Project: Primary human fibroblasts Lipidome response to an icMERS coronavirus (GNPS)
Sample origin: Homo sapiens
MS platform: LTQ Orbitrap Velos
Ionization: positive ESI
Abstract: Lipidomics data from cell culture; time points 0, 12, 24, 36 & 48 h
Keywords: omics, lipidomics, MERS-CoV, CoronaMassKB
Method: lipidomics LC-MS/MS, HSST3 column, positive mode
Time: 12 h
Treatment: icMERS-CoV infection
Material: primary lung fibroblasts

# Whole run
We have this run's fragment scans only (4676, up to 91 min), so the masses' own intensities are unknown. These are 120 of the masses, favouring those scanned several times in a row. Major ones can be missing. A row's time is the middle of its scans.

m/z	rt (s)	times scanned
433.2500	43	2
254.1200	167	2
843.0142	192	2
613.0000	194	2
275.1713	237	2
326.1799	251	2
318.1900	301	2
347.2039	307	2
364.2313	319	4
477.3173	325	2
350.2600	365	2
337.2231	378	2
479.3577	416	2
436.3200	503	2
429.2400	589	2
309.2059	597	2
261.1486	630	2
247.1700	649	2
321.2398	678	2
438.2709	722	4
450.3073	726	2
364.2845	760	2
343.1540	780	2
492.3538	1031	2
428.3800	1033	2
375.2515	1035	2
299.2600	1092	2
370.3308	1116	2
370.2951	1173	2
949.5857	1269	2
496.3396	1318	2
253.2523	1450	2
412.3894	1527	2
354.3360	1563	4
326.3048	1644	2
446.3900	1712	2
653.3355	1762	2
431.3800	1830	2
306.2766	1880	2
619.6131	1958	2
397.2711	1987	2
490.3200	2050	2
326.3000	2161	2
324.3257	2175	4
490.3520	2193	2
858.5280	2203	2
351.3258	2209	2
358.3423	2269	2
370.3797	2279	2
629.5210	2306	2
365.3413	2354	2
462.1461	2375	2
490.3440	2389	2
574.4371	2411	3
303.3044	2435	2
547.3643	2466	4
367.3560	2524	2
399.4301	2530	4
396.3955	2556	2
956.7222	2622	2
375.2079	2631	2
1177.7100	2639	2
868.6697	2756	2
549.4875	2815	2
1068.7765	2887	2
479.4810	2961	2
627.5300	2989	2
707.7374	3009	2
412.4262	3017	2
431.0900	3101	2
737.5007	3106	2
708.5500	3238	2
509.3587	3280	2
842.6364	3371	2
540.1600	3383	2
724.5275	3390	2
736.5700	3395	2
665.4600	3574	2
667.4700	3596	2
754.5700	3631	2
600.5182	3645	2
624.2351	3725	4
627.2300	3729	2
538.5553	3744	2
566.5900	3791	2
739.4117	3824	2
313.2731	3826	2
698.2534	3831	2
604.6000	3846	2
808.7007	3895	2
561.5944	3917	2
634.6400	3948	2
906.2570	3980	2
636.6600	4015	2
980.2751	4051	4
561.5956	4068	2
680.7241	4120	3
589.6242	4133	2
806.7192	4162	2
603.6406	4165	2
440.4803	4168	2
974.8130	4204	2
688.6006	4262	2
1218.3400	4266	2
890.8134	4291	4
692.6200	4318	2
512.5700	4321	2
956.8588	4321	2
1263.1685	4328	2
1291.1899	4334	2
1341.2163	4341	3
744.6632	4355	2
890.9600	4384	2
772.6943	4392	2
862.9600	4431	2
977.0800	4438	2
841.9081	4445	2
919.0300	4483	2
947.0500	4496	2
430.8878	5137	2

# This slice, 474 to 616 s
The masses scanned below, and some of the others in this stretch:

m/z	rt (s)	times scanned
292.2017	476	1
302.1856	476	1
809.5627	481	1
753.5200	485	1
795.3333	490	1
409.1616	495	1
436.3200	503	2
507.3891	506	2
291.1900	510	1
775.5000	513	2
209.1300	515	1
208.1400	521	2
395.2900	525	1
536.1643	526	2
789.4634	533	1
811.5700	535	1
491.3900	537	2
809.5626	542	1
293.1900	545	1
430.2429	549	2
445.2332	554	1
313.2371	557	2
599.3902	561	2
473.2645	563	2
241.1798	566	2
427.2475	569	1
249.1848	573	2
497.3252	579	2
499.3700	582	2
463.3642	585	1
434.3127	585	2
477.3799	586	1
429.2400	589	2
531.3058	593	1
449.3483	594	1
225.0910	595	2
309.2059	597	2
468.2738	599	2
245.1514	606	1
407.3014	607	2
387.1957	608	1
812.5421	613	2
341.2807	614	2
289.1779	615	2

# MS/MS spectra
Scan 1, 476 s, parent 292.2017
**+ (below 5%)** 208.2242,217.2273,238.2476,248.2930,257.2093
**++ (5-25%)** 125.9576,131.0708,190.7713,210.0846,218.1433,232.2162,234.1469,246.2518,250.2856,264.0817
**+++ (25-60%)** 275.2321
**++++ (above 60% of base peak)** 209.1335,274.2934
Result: Composition C16H26N3O2+; not identified further. This scan alone may not settle the call.

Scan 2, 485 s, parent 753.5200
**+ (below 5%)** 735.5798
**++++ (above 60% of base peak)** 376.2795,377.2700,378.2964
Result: Ranked ion formulas (unconfirmed): C46H74O6P+ 0.11. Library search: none.

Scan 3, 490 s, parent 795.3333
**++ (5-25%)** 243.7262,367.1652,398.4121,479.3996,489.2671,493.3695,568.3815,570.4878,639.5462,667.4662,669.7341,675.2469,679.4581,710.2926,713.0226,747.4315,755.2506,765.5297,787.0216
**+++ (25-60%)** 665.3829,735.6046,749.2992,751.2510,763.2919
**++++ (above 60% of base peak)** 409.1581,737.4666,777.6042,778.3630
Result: Best ion formula, uncertain: C44H52NaO12+. This ion alone may not settle the call.

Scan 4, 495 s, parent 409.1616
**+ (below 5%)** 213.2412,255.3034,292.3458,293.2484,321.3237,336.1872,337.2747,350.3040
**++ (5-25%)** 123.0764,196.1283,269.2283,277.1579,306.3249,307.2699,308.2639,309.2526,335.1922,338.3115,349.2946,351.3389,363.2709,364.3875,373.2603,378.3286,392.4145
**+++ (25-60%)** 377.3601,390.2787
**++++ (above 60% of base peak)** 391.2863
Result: Best ion formula, uncertain: C22H26NaO6+.

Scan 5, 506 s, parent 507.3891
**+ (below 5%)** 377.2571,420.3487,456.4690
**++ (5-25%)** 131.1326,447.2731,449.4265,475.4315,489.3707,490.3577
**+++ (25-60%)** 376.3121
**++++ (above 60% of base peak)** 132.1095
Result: Best ion formula, uncertain: C28H51N4O4+. This scan alone may not settle the call.

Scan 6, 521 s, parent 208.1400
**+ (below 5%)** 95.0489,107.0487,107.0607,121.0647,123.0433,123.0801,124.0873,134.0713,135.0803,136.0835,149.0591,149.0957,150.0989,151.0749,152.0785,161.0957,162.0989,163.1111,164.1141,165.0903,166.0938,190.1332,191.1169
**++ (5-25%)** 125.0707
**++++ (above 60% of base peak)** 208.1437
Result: Losses from the precursor: C4H8 to 152.0785. No confident formula. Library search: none.

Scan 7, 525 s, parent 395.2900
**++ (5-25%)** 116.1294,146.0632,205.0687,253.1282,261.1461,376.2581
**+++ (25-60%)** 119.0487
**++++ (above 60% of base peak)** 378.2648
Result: Losses from the precursor: NH3 to 378.2648. Assigned ions: 378.2648 C22H36NO4+, 119.0487 C8H7O+. Best ion formula, uncertain: C22H39N2O4+.

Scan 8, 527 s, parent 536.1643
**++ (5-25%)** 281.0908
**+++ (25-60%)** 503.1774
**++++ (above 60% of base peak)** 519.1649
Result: Likely siloxane background ion. This scan alone may not settle the call.

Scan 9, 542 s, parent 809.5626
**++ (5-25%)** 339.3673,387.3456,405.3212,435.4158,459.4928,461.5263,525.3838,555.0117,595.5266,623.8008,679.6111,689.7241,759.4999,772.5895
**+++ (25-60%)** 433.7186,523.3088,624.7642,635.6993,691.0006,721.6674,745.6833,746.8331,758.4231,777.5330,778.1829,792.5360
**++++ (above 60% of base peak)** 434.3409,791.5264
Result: Losses from the precursor: NH3 to 792.5360, CH4O to 777.5330. No confident formula. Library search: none.

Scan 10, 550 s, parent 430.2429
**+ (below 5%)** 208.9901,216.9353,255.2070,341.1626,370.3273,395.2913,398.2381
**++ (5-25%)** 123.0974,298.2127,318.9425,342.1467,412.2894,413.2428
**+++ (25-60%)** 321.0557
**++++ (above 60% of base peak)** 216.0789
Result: Tentatively COC(=O)CCC(=O)OCCN1C(C)(C)CC(OC(=O)CCC(=O)OC)CC1(C)C (C21H35NO8, [M+H]+). Class: Carboxylic acids and derivatives. This scan alone may not settle the call.
Ranked candidates for C21H35NO8 [M+H]+: COC(=O)CCC(=O)OCCN1C(C)(C)CC(OC(=O)CCC(=O)OC)CC1(C)C, p=63%; not listed, p=37%

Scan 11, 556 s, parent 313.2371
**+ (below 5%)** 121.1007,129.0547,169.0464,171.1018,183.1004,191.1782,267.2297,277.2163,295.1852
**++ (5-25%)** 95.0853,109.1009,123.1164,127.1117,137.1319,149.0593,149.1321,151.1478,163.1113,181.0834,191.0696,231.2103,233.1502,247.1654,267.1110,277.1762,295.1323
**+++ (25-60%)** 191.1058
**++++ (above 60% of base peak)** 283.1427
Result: Assigned ions: 231.2103 C17H27+, 149.0593 C9H9O2+, 123.1164 C9H15+, 109.1009 C8H13+. Ion C18H33O4+, likely [M+H]+ of C18H32O4; structure open.

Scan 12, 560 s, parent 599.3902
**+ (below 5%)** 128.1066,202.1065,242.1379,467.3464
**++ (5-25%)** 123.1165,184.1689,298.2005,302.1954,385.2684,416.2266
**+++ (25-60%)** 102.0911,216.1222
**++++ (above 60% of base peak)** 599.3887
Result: Small ions: 123.1165 C9H15+. Ranked ion formulas (unconfirmed): C31H55N2O9+ 0.08. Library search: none.

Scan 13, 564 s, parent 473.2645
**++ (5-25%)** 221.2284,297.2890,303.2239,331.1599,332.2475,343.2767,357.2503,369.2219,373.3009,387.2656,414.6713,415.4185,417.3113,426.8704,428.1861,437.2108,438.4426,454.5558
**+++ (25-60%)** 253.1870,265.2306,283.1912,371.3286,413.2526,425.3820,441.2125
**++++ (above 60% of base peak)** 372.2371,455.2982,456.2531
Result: Losses from the precursor: C3H2O3 to 387.2656, C2H8NO4P to 332.2475. No confident formula. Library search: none.

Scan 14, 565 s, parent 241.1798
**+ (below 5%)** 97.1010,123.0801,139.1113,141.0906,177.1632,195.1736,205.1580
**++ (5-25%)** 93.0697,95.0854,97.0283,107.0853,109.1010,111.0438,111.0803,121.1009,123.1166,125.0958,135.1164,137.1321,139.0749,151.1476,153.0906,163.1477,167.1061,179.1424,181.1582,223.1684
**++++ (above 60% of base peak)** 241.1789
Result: Fragment formulas: 153.0906 C9H13O2+, 107.0853 C8H11+. Composition C14H25O3+; not identified further.

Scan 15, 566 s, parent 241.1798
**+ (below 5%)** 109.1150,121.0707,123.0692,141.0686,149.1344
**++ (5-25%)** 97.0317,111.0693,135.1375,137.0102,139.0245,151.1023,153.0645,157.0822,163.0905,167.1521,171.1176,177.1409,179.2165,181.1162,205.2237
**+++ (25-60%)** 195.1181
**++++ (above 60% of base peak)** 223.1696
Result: Losses from the precursor: H2O to 223.1696. Assigned ions: 223.1696 C14H23O2+, 171.1176 C13H15+. Best ion formula, uncertain: C14H25O3+. Much of the strong signal is not assigned to this ion.

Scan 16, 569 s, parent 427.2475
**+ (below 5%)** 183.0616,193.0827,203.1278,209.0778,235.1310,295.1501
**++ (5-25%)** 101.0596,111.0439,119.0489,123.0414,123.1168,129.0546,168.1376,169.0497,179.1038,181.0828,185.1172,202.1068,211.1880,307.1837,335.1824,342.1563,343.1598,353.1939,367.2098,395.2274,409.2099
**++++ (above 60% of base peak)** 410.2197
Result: Losses from the precursor: NH3 to 410.2197. Small ions: 123.1168 C9H15+. No confident formula. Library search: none.

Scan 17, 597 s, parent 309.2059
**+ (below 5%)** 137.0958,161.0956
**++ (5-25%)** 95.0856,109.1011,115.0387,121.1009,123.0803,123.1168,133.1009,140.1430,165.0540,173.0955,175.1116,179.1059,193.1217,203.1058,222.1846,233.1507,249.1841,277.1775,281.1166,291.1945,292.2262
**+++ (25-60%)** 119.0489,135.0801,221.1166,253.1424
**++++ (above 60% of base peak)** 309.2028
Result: Assigned ions: 253.1424 C14H21O4+, 221.1166 C13H17O3+, 135.0801 C9H11O+, 119.0489 C8H7O+. Composition C18H29O4+; not identified further.

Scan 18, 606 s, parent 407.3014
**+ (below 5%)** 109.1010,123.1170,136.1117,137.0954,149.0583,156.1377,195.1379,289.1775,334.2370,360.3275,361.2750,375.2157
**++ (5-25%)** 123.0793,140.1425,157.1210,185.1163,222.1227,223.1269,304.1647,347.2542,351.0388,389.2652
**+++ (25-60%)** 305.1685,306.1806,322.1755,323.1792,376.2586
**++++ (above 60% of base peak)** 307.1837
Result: Losses from the precursor: CH5N to 376.2586. Small ions: 140.1425 C9H18N+. No confident formula. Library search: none.

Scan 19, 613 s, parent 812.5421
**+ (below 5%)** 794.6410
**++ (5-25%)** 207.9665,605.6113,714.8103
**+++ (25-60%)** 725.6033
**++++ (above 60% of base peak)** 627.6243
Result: Best ion formula, uncertain: C44H79NO10P+. Much of the strong signal is not assigned to this ion.

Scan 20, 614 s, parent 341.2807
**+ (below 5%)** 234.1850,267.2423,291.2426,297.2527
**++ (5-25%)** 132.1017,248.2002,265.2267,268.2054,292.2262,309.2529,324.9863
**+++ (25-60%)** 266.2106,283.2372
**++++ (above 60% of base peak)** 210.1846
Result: Losses from the precursor: CH4O to 309.2529. Ranked ion formulas (unconfirmed): C19H37N2O3+ 0.14. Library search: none.

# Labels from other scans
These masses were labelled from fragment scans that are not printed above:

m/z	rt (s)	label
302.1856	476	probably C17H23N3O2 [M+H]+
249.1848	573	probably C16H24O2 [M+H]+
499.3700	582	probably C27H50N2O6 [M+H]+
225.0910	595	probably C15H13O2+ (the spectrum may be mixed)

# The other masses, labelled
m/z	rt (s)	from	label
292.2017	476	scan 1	probably C16H26N3O2+
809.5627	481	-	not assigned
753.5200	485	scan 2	not assigned
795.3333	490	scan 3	tentatively C44H52NaO12+
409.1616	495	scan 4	tentatively C22H26NaO6+
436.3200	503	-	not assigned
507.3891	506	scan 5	tentatively C28H51N4O4+
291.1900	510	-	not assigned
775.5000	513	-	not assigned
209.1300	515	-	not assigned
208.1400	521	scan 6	not assigned
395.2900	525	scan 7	tentatively C22H39N2O4+
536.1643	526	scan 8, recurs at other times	probably a siloxane background ion (perhaps background, or a peak's tail)
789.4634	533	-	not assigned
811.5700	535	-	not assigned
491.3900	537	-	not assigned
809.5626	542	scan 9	not assigned
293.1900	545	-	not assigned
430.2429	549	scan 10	tentatively COC(=O)CCC(=O)OCCN1C(C)(C)CC(OC(=O)CCC(=O)OC)CC1(C)C, C21H35NO8 [M+H]+, usually a lab contaminant
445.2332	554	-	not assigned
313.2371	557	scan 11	probably C18H32O4 [M+H]+
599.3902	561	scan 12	not assigned
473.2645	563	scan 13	not assigned
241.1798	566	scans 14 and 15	C14H25O3+
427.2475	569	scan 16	not assigned
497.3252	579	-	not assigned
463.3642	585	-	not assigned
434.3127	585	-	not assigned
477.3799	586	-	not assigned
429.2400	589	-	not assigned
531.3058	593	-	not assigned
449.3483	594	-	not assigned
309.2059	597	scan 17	C18H29O4+
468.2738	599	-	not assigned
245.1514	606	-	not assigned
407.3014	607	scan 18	not assigned
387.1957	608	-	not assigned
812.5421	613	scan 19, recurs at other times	tentatively C44H79NO10P+ (the spectrum may be mixed) (perhaps background, or a peak's tail)
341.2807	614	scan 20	not assigned
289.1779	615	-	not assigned